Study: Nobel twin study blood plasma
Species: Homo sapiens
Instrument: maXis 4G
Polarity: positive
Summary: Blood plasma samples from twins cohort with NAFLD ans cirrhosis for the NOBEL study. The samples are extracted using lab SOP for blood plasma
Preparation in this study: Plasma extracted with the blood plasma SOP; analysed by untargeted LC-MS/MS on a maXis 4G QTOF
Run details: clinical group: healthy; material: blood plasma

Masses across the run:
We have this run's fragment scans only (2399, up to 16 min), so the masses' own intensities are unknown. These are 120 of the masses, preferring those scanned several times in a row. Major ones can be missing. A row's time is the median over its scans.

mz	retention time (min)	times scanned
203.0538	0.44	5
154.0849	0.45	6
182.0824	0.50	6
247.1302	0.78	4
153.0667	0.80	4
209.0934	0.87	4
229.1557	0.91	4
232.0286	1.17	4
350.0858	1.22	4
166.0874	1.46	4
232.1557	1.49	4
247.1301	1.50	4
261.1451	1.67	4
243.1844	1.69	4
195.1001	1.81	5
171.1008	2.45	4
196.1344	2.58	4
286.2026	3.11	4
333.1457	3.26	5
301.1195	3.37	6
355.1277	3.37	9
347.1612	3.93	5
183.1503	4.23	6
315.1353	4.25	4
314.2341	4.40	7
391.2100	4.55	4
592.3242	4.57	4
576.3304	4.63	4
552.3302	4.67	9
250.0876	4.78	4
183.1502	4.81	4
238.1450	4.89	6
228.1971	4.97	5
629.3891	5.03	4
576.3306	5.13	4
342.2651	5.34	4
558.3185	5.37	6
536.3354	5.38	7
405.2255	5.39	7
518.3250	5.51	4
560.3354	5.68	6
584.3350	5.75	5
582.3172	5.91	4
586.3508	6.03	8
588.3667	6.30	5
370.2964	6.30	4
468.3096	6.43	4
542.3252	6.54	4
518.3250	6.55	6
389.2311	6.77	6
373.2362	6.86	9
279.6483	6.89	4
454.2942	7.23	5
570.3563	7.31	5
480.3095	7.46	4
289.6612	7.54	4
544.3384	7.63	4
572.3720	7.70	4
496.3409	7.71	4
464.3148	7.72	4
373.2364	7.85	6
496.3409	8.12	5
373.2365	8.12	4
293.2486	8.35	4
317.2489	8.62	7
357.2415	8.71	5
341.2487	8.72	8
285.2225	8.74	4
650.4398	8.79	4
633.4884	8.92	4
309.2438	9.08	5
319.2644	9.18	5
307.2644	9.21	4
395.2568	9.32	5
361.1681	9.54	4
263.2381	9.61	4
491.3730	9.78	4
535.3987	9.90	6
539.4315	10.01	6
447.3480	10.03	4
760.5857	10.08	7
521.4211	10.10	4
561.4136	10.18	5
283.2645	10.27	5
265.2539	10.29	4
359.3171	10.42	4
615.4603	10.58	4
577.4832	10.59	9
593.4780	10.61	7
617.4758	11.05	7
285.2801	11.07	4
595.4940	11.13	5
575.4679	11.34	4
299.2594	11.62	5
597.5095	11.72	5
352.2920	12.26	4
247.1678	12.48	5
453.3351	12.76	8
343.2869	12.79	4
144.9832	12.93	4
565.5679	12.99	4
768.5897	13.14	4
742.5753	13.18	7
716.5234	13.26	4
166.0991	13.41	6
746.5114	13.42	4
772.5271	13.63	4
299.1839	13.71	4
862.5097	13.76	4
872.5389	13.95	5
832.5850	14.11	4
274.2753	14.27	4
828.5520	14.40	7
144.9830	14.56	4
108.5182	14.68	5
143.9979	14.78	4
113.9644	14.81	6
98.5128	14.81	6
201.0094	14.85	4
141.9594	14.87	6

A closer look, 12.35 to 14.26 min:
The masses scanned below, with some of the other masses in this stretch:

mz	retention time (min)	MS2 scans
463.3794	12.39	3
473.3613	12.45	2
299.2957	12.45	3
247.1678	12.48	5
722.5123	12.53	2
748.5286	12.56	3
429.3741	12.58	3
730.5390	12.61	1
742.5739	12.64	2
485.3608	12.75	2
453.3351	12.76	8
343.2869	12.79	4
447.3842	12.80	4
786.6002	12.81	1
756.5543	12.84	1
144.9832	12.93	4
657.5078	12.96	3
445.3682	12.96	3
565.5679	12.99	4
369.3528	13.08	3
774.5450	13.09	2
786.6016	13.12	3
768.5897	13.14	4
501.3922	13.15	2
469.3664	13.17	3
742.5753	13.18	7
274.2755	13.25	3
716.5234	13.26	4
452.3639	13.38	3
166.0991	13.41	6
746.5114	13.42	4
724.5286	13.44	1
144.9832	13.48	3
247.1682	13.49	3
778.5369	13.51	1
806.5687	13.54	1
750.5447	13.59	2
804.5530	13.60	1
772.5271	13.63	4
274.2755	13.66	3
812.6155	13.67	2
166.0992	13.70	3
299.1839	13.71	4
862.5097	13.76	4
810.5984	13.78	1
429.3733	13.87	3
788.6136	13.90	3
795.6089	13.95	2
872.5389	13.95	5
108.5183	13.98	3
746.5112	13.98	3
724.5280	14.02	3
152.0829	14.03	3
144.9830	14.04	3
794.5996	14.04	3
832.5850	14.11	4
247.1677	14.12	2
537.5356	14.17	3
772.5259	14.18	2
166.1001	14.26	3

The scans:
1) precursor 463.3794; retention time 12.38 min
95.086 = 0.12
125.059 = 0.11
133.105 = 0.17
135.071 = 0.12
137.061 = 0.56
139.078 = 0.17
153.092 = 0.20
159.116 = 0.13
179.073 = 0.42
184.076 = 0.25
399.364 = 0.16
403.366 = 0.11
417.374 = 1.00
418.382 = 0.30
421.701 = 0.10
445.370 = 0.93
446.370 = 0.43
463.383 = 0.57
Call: Ion formula C29H51O4+; adduct and structure open. Confidence 0.94.
Assigned peaks: 95.086: C7H11+; 137.061: C8H9O2+; 153.092: C9H13O2+; 159.116: C12H15+; 179.073: C10H11O3+; 399.364: C28H47O+; 417.374: C28H49O2+; 418.382: C28H50O2+•; 445.370: C29H49O3+; 463.383: precursor

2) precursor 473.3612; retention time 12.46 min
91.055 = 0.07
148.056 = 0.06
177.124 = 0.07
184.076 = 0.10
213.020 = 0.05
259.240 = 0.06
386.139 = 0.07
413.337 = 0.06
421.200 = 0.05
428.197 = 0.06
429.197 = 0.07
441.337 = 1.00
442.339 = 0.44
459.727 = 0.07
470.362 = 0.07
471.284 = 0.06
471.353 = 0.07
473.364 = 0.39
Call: Mass differences fit CH4O to 441.337. Fragments with one fitting formula: 91.055 C7H7+. Formula: undetermined. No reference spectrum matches.

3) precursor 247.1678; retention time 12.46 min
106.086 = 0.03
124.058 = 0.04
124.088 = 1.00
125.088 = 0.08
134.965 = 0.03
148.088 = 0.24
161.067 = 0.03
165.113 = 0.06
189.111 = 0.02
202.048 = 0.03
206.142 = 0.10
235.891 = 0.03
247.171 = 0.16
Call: Ion formula C12H19N6+; adduct and structure open. This scan alone may not settle the call. Confidence 0.91.
Assigned peaks: 124.088: C6H10N3+; 148.088: C8H10N3+; 206.142: C10H16N5+

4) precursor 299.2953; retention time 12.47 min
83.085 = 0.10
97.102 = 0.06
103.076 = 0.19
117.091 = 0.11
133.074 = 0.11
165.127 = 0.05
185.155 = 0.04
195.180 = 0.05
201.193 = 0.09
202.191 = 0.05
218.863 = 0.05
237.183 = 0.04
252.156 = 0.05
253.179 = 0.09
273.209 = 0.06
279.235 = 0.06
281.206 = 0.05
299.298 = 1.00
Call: C19H39O2+; most likely C19H38O2 as [M+H]+. No structure assigned.

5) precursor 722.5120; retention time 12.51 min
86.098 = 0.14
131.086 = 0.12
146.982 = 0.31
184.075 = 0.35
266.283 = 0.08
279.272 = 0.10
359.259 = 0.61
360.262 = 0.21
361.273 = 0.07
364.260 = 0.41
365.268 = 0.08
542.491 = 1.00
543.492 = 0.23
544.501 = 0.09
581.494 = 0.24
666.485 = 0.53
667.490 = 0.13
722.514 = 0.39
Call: Ion formula C41H73NO7P+; adduct and structure open. Confidence 0.99. Class: Glycerophospholipids.
Assigned peaks: 131.086: C10H11+; 184.075: C5H15NO4P+; 359.259: C23H35O3+; 361.273: C23H37O3+; 364.260: C18H39NO4P+; 666.485: C38H69NO6P+; 722.514: precursor

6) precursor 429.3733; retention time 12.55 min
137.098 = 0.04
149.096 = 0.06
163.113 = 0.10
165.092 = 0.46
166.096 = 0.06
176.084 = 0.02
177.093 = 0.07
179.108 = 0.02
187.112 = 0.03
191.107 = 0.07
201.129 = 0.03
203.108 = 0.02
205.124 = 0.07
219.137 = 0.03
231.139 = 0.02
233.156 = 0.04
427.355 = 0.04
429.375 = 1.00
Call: Ion formula C29H49O2+; adduct and structure open. Confidence 0.99. Class: Prenol lipids.
Possible structures (probability): 0.12 Cc1c(C)c2c(c(C)c1O)C=CC(C)(CCCC(C)CCCC(C)CCCC(C)C)O2 as [M+H]+; 0.09 Tocopherylquinone, CC1=C(C)C(=O)C(CCC(C)(O)CCCC(C)CCCC(C)CCCC(C)C)=C(C)C1=O as [M+H-H2O]+; 0.04 Cc1c(C)c2c(c(C)c1O)CCC(C)(CCCC(C)CCCC(C)CCCC(C)(C)O)O2 as [M+H-H2O]+; 0.03 13-hydroxy-alpha-tocopherol, Cc1c(C)c2c(c(C)c1O)CCC(C)(CCCC(C)CCCC(C)CCCC(C)CO)O2 as [M+H-H2O]+; 0.72 other
Assigned peaks: 137.098: C9H13O+; 149.096: C10H13O+; 163.113: C11H15O+; 165.092: C10H13O2+; 177.093: C11H13O2+; 179.108: C11H15O2+; 187.112: C13H15O+; 191.107: C12H15O2+; 201.129: C14H17O+; 203.108: C13H15O2+; 205.124: C13H17O2+; 231.139: C15H19O2+; 233.156: C15H21O2+; 429.375: precursor

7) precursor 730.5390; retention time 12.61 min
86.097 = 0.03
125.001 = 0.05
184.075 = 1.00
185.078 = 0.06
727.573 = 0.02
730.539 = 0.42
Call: [M+H]+ of PC 32:2, C40H76NO8P (rule-based lipid annotation).
Assigned peaks: 125.001: C2H6O4P+; 184.075: C5H15NO4P+; 730.539: precursor

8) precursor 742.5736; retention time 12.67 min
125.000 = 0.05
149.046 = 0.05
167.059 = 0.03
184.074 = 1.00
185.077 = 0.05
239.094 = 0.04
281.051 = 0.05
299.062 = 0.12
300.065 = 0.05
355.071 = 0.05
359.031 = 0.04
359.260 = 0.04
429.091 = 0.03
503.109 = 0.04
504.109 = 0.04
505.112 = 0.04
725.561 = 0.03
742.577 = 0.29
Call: Level 3: PC O-34:3 | C42H80NO7P | [M+H]+.
Assigned peaks: 125.000: C2H6O4P+; 184.074: C5H15NO4P+; 742.577: precursor

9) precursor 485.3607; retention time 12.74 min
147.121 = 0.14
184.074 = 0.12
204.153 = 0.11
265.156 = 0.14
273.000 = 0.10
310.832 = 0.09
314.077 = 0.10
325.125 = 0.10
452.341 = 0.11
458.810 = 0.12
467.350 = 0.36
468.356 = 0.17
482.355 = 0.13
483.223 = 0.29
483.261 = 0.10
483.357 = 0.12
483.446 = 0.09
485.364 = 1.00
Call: Mass differences fit H2O to 467.350. Formula: undetermined. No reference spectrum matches.

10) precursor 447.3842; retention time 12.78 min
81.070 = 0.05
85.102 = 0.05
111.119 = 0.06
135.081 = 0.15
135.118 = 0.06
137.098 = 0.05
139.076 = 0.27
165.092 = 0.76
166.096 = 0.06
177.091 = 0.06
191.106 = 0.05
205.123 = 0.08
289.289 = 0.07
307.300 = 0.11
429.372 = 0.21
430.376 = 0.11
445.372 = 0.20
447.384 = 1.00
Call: Ion formula C29H51O3+; adduct and structure open. Confidence 0.93.
Assigned peaks: 81.070: C6H9+; 85.102: C6H13+; 135.081: C9H11O+; 135.118: C10H15+; 137.098: C9H13O+; 139.076: C8H11O2+; 165.092: C10H13O2+; 177.091: C11H13O2+; 191.106: C12H15O2+; 205.123: C13H17O2+; 289.289: C21H37+; 307.300: C21H39O+; 447.384: precursor

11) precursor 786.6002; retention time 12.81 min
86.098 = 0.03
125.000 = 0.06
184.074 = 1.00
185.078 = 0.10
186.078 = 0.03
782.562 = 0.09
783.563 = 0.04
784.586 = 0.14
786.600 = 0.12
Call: Fragments are those of a phosphatidylcholine. Mass fits PC 36:2, C44H84NO8P, as [M+H]+.
Assigned peaks: 125.000: C2H6O4P+; 184.074: C5H15NO4P+; 786.600: precursor

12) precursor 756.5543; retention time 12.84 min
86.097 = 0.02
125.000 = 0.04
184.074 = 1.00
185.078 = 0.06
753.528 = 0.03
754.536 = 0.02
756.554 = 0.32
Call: Lipid: PC 34:3 (C42H78NO8P, [M+H]+).
Assigned peaks: 125.000: C2H6O4P+; 184.074: C5H15NO4P+; 756.554: precursor

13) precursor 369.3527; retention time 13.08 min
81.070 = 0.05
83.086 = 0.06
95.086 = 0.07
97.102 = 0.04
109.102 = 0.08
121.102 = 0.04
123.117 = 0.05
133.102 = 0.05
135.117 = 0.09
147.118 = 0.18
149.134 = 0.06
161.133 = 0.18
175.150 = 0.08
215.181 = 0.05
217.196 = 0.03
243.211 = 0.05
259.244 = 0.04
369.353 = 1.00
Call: Ion formula C27H45+; adduct and structure open. Confidence 1.00.
Assigned peaks: 81.070: C6H9+; 83.086: C6H11+; 95.086: C7H11+; 97.102: C7H13+; 109.102: C8H13+; 121.102: C9H13+; 123.117: C9H15+; 133.102: C10H13+; 135.117: C10H15+; 147.118: C11H15+; 149.134: C11H17+; 161.133: C12H17+; 175.150: C13H19+; 215.181: C16H23+; 217.196: C16H25+; 243.211: C18H27+; 259.244: C19H31+; 369.353: precursor

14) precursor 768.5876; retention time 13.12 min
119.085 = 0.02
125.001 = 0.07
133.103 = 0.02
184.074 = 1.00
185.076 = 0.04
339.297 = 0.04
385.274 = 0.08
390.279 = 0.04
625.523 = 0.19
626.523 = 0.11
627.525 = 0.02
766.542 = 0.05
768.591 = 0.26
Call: ether phosphatidylcholine; PC O-36:4; C44H82NO7P; [M+H]+. Only the total of carbons and double bonds is known.
Assigned peaks: 125.001: C2H6O4P+; 184.074: C5H15NO4P+; 768.591: precursor

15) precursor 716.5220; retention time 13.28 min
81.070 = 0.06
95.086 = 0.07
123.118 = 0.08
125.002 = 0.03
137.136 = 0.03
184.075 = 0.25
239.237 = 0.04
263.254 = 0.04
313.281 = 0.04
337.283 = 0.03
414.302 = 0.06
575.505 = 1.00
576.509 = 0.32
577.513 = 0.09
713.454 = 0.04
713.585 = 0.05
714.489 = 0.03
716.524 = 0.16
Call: Ion formula C39H75NO8P+; adduct and structure open. Confidence 0.99. Class: Glycerophospholipids.
Assigned peaks: 81.070: C6H9+; 95.086: C7H11+; 123.118: C9H15+; 184.075: C5H15NO4P+; 414.302: C19H45NO6P+; 575.505: C37H67O4+; 716.524: precursor

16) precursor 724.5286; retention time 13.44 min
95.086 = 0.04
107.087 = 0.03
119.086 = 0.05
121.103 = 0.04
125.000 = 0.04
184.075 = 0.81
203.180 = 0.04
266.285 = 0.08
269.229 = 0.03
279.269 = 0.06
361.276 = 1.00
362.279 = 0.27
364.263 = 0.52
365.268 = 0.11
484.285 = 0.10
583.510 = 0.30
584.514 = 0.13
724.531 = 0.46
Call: Ion formula C41H75NO7P+; adduct and structure open. Confidence 0.99. Class: Glycerophospholipids.
Assigned peaks: 119.086: C9H11+; 125.000: C2H6O4P+; 184.075: C5H15NO4P+; 203.180: C15H23+; 266.285: C18H36N+; 279.269: C19H35O+; 361.276: C23H37O3+; 484.285: C25H43NO6P+; 583.510: C39H67O3+; 724.531: precursor

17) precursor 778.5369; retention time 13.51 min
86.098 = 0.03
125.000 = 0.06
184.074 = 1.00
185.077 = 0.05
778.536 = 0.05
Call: [M+H]+ of PC 36:6, C44H76NO8P (rule-based lipid annotation).
Assigned peaks: 125.000: C2H6O4P+; 184.074: C5H15NO4P+; 778.536: precursor

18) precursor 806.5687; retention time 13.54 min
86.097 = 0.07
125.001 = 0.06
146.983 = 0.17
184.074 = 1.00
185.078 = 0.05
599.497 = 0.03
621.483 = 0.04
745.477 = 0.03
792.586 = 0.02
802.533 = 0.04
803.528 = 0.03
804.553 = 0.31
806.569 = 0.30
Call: C46H81NO8P+; most likely C46H80NO8P as [M+H]+. No structure assigned. Confidence 0.94. Class: Glycerophospholipids.
Assigned peaks: 86.097: C5H12N+; 125.001: C2H6O4P+; 184.074: C5H15NO4P+; 806.569: precursor

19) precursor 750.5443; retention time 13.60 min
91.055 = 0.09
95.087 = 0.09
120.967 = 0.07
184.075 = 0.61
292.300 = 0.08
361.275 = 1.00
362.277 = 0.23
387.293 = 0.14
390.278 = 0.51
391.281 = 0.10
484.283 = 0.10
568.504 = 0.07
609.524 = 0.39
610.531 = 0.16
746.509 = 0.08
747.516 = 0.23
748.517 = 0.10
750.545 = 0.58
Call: Ion formula C43H77NO7P+; adduct and structure open. Confidence 1.00. Class: Glycerophospholipids.
Assigned peaks: 91.055: C7H7+; 95.087: C7H11+; 184.075: C5H15NO4P+; 292.300: C20H38N+; 361.275: C23H37O3+; 387.293: C25H39O3+; 390.278: C20H41NO4P+; 484.283: C25H43NO6P+; 750.545: precursor

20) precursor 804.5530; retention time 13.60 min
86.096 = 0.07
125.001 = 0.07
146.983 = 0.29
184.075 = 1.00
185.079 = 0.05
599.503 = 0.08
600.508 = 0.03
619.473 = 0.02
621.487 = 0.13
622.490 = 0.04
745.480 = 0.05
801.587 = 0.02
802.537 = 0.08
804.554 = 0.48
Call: Ion formula C44H80NNaO8P+; adduct and structure open. Confidence 0.98. Class: Glycerophospholipids.
Assigned peaks: 86.096: C5H12N+; 146.983: C2H5NaO4P+; 745.480: C41H71NaO8P+; 804.554: precursor

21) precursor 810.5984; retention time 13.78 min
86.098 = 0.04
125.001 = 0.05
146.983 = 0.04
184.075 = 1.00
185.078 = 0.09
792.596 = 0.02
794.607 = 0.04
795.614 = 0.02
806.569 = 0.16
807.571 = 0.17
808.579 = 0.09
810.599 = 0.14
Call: C46H85NO8P+; most likely C46H84NO8P as [M+H]+. No structure assigned. Confidence 0.98. Class: Glycerophospholipids.
Assigned peaks: 125.001: C2H6O4P+; 184.075: C5H15NO4P+; 810.599: precursor

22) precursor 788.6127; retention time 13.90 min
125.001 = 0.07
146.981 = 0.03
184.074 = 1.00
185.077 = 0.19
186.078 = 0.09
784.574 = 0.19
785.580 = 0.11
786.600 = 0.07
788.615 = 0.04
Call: C44H87NO8P+; most likely C44H86NO8P as [M+H]+. No structure assigned. Confidence 0.94. Class: Glycerophospholipids.
Assigned peaks: 125.001: C2H6O4P+; 184.074: C5H15NO4P+; 788.615: precursor

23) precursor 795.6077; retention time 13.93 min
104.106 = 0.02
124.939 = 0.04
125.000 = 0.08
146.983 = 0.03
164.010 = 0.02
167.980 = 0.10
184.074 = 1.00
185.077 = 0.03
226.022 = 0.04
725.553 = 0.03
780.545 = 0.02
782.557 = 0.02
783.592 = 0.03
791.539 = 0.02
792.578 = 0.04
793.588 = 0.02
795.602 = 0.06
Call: Tentatively the lipid PC O-38:5 (C46H84NO7P, [M+H]+). The selected precursor is its M+1 isotope peak. Confidence 0.60.

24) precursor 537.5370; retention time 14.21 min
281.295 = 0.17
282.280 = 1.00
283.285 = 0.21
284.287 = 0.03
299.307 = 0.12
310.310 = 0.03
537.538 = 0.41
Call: Tentatively N-[2-(hexadecanoylamino)ethyl]hexadecanamide, CCCCCCCCCCCCCCCC(=O)NCCNC(=O)CCCCCCCCCCCCCCC or a related isomer (C34H68N2O2, [M+H]+). Confidence 0.68. Class: Fatty Acyls.
Assigned peaks: 281.295: C18H37N2+; 282.280: C18H36NO+; 299.307: C18H39N2O+; 537.538: precursor

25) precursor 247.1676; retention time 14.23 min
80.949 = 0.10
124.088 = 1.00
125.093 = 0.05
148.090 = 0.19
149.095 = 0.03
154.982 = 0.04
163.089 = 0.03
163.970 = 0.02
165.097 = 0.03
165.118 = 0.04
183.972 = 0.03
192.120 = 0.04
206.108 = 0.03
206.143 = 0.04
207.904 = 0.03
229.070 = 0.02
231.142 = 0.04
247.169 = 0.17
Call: Best ion formula, uncertain: C12H19N6+. This scan alone may not settle the call. Confidence 0.90.
Assigned peaks: 124.088: C6H10N3+; 247.169: precursor

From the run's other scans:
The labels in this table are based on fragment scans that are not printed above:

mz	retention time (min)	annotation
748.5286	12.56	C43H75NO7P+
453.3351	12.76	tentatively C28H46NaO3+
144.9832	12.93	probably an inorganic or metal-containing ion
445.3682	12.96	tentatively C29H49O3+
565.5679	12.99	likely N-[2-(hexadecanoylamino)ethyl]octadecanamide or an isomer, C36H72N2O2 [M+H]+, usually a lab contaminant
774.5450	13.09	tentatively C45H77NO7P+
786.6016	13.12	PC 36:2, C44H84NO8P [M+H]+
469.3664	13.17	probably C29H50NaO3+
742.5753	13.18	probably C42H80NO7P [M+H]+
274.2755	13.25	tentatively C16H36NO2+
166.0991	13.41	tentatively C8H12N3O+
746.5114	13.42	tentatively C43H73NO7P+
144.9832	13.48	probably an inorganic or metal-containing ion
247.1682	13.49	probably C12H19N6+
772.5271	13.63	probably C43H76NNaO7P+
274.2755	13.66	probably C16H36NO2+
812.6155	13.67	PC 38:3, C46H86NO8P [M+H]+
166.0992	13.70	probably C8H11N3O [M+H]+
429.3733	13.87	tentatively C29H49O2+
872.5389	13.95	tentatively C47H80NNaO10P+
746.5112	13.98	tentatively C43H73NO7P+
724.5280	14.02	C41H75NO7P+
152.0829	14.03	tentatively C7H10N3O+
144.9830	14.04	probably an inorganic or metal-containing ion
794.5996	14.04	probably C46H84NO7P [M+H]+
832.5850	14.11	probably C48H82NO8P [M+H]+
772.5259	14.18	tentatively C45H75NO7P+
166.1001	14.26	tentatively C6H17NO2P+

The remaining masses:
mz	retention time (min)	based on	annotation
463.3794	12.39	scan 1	C29H51O4+
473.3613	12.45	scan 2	unknown
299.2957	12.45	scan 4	probably C19H38O2 [M+H]+
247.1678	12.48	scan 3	probably C12H19N6+
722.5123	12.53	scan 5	C41H73NO7P+
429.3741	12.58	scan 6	C29H49O2+
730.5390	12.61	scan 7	PC 32:2, C40H76NO8P [M+H]+
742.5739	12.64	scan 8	PC O-34:3, C42H80NO7P [M+H]+
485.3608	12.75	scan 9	unknown
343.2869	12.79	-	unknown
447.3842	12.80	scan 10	C29H51O3+
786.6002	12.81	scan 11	PC 36:2, C44H84NO8P [M+H]+
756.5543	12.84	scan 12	PC 34:3, C42H78NO8P [M+H]+
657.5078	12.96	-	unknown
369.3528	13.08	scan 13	C27H45+
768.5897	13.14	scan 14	PC O-36:4, C44H82NO7P [M+H]+
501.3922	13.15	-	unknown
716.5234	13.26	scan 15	C39H75NO8P+
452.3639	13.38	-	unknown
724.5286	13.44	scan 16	C41H75NO7P+
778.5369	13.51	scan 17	PC 36:6, C44H76NO8P [M+H]+
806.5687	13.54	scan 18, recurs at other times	probably C46H80NO8P [M+H]+ (perhaps background, or a peak's tail)
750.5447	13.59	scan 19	C43H77NO7P+
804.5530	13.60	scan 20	C44H80NNaO8P+
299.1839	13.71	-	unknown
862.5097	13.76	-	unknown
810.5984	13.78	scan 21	probably C46H84NO8P [M+H]+
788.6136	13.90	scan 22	probably C44H86NO8P [M+H]+
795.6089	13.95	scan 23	perhaps an isotope peak of C46H85NO7P+
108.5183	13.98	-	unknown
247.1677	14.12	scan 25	tentatively C12H19N6+
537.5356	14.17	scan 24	tentatively N-[2-(hexadecanoylamino)ethyl]hexadecanamide or an isomer, C34H68N2O2 [M+H]+, usually a lab contaminant